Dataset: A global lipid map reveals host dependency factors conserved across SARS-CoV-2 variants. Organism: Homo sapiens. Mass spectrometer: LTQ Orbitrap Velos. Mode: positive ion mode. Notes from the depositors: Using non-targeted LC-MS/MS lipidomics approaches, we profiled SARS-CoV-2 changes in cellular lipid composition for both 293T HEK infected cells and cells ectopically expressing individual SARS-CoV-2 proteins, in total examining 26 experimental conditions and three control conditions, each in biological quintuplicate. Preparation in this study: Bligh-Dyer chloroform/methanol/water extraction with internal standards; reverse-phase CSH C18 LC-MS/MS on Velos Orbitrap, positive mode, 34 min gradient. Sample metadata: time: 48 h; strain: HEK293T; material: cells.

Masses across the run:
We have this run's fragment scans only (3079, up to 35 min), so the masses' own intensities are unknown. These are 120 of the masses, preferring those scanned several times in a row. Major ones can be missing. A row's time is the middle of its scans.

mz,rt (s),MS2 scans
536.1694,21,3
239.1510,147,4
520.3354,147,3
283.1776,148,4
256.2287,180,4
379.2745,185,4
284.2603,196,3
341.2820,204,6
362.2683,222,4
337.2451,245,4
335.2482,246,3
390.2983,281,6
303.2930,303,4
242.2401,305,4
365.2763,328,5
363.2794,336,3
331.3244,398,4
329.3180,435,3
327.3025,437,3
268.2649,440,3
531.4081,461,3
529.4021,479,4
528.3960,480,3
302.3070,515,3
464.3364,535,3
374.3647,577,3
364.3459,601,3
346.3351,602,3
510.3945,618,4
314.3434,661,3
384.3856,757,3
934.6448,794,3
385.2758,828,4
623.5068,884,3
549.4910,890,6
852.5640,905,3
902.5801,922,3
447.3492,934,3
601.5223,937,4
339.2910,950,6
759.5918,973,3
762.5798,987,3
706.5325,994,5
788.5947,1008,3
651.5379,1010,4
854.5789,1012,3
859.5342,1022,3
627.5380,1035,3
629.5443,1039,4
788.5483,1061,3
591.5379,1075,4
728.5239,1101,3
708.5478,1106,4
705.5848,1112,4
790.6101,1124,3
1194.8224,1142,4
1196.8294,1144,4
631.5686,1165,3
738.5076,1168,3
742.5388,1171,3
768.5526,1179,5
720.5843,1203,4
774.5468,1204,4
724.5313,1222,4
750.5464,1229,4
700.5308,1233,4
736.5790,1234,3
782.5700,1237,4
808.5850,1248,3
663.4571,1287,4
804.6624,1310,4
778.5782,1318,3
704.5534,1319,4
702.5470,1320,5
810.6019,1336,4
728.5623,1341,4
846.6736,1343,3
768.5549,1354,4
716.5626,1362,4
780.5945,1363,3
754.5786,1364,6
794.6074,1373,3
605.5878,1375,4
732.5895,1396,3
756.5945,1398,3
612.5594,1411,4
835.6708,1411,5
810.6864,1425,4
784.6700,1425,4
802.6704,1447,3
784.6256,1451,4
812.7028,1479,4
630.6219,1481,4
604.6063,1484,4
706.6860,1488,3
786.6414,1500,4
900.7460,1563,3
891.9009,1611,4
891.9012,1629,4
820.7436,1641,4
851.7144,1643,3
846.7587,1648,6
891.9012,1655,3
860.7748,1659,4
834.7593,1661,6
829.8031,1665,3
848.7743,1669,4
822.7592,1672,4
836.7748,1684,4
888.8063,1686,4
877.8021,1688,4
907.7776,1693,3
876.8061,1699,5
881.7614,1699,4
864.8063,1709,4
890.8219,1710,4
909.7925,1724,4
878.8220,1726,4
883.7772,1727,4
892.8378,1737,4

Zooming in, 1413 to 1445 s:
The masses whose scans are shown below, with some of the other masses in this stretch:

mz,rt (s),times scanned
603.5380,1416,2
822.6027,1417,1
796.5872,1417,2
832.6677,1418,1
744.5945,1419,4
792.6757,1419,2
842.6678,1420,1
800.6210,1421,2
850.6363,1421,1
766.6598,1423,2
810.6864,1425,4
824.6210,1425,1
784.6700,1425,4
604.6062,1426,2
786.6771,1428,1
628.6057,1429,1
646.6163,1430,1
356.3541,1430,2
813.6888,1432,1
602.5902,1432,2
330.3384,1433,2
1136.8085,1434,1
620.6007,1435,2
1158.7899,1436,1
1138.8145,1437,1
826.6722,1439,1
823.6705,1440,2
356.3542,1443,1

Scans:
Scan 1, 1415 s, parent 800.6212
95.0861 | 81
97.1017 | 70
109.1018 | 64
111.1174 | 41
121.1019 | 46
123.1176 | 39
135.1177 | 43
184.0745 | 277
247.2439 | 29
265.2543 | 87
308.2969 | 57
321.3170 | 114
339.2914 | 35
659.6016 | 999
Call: The ion is C45H87NO8P+. Class: Glycerophospholipids.
Assigned peaks:
- 659.6016 = C43H79O4+ (loss of C2H8NO4P)
- 321.3170 = C22H41O+
- 308.2969 = C20H38NO+
- 265.2543 = C18H33O+
- 184.0745 = C5H15NO4P+
- 135.1177 = C10H15+
- 121.1019 = C9H13+
- 111.1174 = C8H15+
- 109.1018 = C8H13+
- 97.1017 = C7H13+
- 95.0861 = C7H11+

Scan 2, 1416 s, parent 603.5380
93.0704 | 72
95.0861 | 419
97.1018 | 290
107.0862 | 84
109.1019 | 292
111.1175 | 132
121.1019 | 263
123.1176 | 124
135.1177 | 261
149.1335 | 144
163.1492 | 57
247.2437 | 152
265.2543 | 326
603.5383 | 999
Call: Likely formula C39H72O5 ([M+H-H2O]+, ion C39H71O4+). Class: Glycerolipids.
Assigned peaks:
- 603.5383 = precursor
- 265.2543 = C18H33O+
- 247.2437 = C18H31+
- 163.1492 = C12H19+
- 149.1335 = C11H17+
- 135.1177 = C10H15+
- 123.1176 = C9H15+
- 121.1019 = C9H13+
- 111.1175 = C8H15+
- 109.1019 = C8H13+
- 107.0862 = C8H11+
- 97.1018 = C7H13+
- 95.0861 = C7H11+
- 93.0704 = C7H9+

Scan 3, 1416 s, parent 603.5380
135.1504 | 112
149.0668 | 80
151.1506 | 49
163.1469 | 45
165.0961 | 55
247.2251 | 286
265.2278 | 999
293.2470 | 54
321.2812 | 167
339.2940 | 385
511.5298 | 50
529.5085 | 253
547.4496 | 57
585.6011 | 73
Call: Tentative composition C39H71O4+. Some main peaks are unassigned, so the spectrum may be mixed.

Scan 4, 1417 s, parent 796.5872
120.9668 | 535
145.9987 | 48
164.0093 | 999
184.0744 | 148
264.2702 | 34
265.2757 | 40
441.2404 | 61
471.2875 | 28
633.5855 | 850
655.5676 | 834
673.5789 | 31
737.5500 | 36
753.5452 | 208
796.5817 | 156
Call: Tentative composition C43H84NNaO8P+. Class: Glycerophospholipids.
Assigned peaks:
- 796.5817 = precursor
- 753.5452 = C41H79NaO8P+ (loss of C2H5N)
- 655.5676 = C41H76NaO4+ (loss of C2H8NO4P)
- 633.5855 = C41H77O4+ (loss of C2H7NNaO4P)
- 441.2404 = C21H39NaO6P+
- 164.0093 = C2H8NNaO4P+
- 145.9987 = C2H6NNaO3P+

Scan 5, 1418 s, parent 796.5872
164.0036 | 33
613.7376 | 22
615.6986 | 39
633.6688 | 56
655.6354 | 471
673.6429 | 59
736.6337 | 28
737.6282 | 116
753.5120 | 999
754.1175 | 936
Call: Tentative composition C43H84NNaO8P+. This scan alone may not settle the call. Some main peaks are unassigned, so the spectrum may be mixed.

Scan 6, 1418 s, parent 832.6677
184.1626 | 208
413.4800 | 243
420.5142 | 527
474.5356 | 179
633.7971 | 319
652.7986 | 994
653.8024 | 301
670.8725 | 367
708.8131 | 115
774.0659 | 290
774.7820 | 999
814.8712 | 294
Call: Tentative composition C48H91NNaO8+. Another ion of the same compound would help confirm this.

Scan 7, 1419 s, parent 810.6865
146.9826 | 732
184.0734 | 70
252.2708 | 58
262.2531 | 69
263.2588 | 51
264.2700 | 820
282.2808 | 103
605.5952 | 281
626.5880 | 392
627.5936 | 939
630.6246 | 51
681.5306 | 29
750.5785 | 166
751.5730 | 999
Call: HexCer 18:1;O2/24:1, C48H91NO8, [M+H]+; hexosylceramide by its class-specific fragments. Double-bond positions are not determined.
Assigned peaks:
- 282.2808 = C18H36NO+
- 264.2700 = C18H34N+
- 252.2708 = C17H34N+

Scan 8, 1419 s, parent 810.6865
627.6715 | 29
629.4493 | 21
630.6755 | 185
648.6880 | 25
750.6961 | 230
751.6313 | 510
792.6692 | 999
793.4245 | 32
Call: Tentative composition C48H92NO8+. This scan alone may not settle the call.

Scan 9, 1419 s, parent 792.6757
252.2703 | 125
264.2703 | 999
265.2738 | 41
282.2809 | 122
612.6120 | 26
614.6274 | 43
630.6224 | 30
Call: Likely the lipid HexCer 42:2;O2 (C48H91NO8, [M+H-H2O]+).
Assigned peaks:
- 614.6274 = C42H80NO+ (loss of C6H10O6)
- 282.2809 = C18H36NO+
- 264.2703 = C18H34N+
- 252.2703 = C17H34N+

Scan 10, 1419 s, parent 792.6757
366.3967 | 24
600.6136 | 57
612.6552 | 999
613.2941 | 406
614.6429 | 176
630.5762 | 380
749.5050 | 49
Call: The ion is C48H90NO7+. This scan alone may not settle the call.

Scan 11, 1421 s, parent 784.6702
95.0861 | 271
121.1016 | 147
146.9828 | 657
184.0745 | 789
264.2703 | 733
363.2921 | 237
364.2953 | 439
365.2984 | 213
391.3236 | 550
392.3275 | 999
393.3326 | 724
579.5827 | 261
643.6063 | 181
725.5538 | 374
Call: Fragments are those of a hexosylceramide. Mass fits HexCer 18:1;O2/22:0, C46H89NO8, as [M+H]+.
Assigned peaks:
- 643.6063 = C43H79O3+
- 391.3236 = C25H43O3+
- 363.2921 = C23H39O3+
- 264.2703 = C18H34N+
- 121.1016 = C9H13+
- 95.0861 = C7H11+

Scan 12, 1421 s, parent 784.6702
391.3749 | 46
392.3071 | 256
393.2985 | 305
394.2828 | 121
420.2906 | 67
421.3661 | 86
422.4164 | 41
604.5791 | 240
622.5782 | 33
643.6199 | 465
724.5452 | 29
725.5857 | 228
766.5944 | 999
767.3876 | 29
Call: Tentative composition C46H90NO8+. This scan alone may not settle the call.

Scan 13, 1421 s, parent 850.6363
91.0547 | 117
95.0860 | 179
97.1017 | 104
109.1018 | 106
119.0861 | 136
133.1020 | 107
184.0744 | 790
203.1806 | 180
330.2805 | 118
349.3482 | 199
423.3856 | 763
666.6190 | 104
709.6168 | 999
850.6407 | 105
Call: The ion is C49H89NO8P+. Class: Glycerophospholipids.
Assigned peaks:
- 850.6407 = precursor
- 709.6168 = C47H81O4+ (loss of C2H8NO4P)
- 423.3856 = C27H51O3+
- 349.3482 = C24H45O+
- 330.2805 = C22H36NO+
- 203.1806 = C15H23+
- 184.0744 = C5H15NO4P+
- 133.1020 = C10H13+
- 119.0861 = C9H11+
- 109.1018 = C8H13+
- 97.1017 = C7H13+
- 95.0860 = C7H11+
- 91.0547 = C7H7+

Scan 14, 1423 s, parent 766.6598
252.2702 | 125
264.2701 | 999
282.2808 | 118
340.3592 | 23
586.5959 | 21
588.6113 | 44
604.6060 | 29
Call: Likely formula C46H89NO8 ([M+H-H2O]+, ion C46H88NO7+). Class: Sphingolipids.
Assigned peaks:
- 588.6113 = C40H78NO+ (loss of C6H10O6)
- 282.2808 = C18H36NO+
- 264.2701 = C18H34N+
- 252.2702 = C17H34N+

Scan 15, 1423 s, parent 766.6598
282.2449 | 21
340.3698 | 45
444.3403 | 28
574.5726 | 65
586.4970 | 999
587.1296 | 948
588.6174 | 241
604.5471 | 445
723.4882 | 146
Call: Tentative composition C46H88NO7+. This scan alone may not settle the call. Some main peaks are unassigned, so the spectrum may be mixed.

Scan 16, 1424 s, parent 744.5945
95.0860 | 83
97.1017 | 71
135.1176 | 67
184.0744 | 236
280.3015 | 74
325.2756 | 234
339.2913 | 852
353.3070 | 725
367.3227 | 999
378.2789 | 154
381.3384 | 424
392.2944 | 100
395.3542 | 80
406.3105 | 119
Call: Likely formula C42H82NO7P ([M+H]+, ion C42H83NO7P+). Class: Glycerophospholipids.
Assigned peaks:
- 406.3105 = C21H45NO4P+
- 395.3542 = C25H47O3+
- 392.2944 = C20H43NO4P+
- 381.3384 = C24H45O3+
- 378.2789 = C19H41NO4P+
- 367.3227 = C23H43O3+
- 353.3070 = C22H41O3+
- 339.2913 = C21H39O3+
- 325.2756 = C20H37O3+
- 280.3015 = C19H38N+
- 184.0744 = C5H15NO4P+
- 135.1176 = C10H15+
- 97.1017 = C7H13+
- 95.0860 = C7H11+

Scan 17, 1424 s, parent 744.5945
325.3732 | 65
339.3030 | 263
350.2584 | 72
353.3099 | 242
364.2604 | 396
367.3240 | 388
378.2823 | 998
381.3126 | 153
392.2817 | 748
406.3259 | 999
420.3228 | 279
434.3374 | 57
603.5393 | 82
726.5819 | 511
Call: Tentative composition C42H83NO7P+. This scan alone may not settle the call.
Assigned peaks:
- 726.5819 = C42H81NO6P+ (loss of H2O)
- 603.5393 = C39H71O4+
- 392.2817 = C23H38NO4+
- 378.2823 = C26H36NO+
- 367.3240 = C23H43O3+
- 353.3099 = C25H39N+•

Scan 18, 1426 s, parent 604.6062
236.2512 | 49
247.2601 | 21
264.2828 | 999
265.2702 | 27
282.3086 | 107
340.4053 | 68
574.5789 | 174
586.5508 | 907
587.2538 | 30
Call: The ion is C40H78NO2+. This scan alone may not settle the call. Some main peaks are unassigned, so the spectrum may be mixed.

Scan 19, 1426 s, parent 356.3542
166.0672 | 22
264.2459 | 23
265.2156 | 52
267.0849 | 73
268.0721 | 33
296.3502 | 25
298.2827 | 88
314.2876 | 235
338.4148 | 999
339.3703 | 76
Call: The ion is C22H46NO2+. Some main peaks are unassigned, so the spectrum may be mixed.

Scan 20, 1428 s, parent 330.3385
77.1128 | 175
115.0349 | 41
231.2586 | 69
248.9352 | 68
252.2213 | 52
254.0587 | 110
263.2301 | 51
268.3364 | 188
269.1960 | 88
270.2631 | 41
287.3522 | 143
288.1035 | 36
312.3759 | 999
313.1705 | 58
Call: Tentative composition C20H44NO2+. Some main peaks are unassigned, so the spectrum may be mixed.

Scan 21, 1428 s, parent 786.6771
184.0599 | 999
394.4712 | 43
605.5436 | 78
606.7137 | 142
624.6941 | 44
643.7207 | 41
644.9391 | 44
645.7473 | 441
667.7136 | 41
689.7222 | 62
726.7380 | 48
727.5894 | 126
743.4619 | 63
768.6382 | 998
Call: Tentative composition C46H90NO8+. The selected precursor is its M+2 isotope peak.

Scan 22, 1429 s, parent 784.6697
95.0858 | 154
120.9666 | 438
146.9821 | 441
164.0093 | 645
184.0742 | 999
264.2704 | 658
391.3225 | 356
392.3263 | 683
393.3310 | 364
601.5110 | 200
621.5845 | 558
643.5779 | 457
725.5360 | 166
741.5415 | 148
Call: [M+H]+ of HexCer 18:1;O2/22:0, C46H89NO8 (rule-based lipid annotation). Double-bond positions are not determined.
Assigned peaks:
- 621.5845 = C40H77O4+ (loss of C6H13NO4)
- 391.3225 = C25H43O3+
- 264.2704 = C18H34N+
- 95.0858 = C7H11+

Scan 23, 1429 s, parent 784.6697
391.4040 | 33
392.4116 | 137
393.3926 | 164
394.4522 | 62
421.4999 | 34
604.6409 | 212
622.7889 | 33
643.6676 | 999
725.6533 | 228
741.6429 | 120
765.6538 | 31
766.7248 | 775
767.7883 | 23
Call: Tentative composition C46H90NO8+. This scan alone may not settle the call.

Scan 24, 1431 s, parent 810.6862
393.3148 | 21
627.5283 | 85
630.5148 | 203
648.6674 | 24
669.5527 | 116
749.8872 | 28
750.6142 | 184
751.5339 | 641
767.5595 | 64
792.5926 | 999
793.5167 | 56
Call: Tentative composition C48H92NO8+. This scan alone may not settle the call. Some main peaks are unassigned, so the spectrum may be mixed.

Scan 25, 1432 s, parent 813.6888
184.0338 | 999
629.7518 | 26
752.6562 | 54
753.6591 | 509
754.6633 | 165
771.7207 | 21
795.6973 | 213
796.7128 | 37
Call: Tentative composition C47H94N2O6P+. Some main peaks are unassigned, so the spectrum may be mixed.

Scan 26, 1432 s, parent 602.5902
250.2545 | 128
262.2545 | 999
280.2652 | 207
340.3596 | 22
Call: The ion is C40H76NO2+. Class: Fatty Acyls.
Assigned peaks:
- 280.2652 = C18H34NO+
- 262.2545 = C18H32N+
- 250.2545 = C17H32N+

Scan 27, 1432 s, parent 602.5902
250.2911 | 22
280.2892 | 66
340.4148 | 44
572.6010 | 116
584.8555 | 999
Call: Likely inorganic or metal-containing ion.

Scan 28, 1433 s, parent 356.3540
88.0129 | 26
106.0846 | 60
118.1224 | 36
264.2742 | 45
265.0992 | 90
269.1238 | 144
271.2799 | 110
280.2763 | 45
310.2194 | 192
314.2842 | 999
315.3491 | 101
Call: Tentative composition C22H46NO2+. Some main peaks are unassigned, so the spectrum may be mixed.

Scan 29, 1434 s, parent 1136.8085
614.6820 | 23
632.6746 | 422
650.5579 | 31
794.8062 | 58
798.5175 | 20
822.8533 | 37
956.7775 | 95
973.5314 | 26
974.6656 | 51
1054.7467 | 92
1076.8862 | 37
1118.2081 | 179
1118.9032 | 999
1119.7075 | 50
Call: Tentative composition C60H114NO18+. This scan alone may not settle the call. Some main peaks are unassigned, so the spectrum may be mixed.

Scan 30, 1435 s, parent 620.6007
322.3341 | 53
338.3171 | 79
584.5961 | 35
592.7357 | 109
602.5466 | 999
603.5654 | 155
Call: Likely inorganic or metal-containing ion.

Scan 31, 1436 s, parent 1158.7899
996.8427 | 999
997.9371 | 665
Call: Tentative composition C60H113NNaO18+. Another ion of the same compound would help confirm this.

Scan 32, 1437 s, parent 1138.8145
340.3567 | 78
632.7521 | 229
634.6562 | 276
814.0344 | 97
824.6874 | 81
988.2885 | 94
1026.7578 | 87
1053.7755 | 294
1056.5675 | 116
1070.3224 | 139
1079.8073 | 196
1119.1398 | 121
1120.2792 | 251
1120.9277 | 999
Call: Tentative composition C60H114NO18+. The selected precursor is its M+2 isotope peak.

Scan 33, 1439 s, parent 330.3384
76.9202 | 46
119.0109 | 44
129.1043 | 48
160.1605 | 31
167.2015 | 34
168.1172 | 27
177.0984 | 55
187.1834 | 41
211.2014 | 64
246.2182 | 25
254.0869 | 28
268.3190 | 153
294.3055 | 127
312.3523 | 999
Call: Tentative composition C20H44NO2+. Some main peaks are unassigned, so the spectrum may be mixed.

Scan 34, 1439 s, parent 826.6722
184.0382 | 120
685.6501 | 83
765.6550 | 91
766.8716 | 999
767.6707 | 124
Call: Tentative composition C48H93NO7P+. This scan alone may not settle the call. Some main peaks are unassigned, so the spectrum may be mixed.

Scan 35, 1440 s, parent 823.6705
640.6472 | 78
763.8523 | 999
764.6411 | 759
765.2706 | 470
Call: The ion is C46H93N2NaO6P+. This scan alone may not settle the call. Some main peaks are unassigned, so the spectrum may be mixed.

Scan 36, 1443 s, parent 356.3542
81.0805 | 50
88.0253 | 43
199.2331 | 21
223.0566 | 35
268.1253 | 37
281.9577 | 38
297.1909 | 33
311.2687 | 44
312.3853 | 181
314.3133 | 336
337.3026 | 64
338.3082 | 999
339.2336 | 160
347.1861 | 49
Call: The ion is C22H46NO2+. Some main peaks are unassigned, so the spectrum may be mixed.

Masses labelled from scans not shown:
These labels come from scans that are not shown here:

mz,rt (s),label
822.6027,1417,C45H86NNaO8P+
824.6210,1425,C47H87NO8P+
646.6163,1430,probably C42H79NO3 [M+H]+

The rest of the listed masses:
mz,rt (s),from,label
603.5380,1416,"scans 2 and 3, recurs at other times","probably C39H72O5 [M+H-H2O]+ (perhaps background, or a peak's tail)"
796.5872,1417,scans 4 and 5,tentatively C43H84NNaO8P+
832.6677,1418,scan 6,tentatively C48H91NNaO8+
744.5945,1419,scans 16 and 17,probably C42H82NO7P [M+H]+
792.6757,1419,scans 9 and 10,"likely HexCer 42:2;O2, C48H91NO8 [M+H-H2O]+"
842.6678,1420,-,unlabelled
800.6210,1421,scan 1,C45H87NO8P+
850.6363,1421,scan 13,C49H89NO8P+
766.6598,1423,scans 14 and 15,probably C46H89NO8 [M+H-H2O]+
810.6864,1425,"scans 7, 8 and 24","HexCer 18:1;O2/24:1, C48H91NO8 [M+H]+"
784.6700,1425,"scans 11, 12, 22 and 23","HexCer 18:1;O2/22:0, C46H89NO8 [M+H]+"
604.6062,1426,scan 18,probably C40H78NO2+ (the spectrum may be mixed)
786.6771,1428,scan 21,perhaps an isotope peak of C46H90NO8+
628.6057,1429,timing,probably [M+H-H2O]+ of the molecule that gives 646.6163 (C42H79NO3)
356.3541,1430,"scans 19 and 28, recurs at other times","probably C22H46NO2+ (the spectrum may be mixed) (perhaps background, or a peak's tail)"
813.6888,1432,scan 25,tentatively C47H94N2O6P+ (the spectrum may be mixed)
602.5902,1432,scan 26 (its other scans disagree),C40H76NO2+
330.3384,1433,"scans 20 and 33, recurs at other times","tentatively C20H44NO2+ (the spectrum may be mixed) (perhaps background, or a peak's tail)"
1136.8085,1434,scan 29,tentatively C60H114NO18+ (the spectrum may be mixed)
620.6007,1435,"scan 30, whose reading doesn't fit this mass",unlabelled
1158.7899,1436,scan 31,tentatively C60H113NNaO18+
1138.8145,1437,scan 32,perhaps an isotope peak of C60H114NO18+
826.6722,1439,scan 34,tentatively C48H93NO7P+ (the spectrum may be mixed)
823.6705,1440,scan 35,probably C46H93N2NaO6P+ (the spectrum may be mixed)
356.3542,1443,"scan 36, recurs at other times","probably C22H46NO2+ (the spectrum may be mixed) (perhaps background, or a peak's tail)"

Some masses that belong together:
- At 1430 s, 2 masses probably come from one molecule, C42H79NO3: 646.6163 [M+H]+ and 628.6057 [M+H-H2O]+.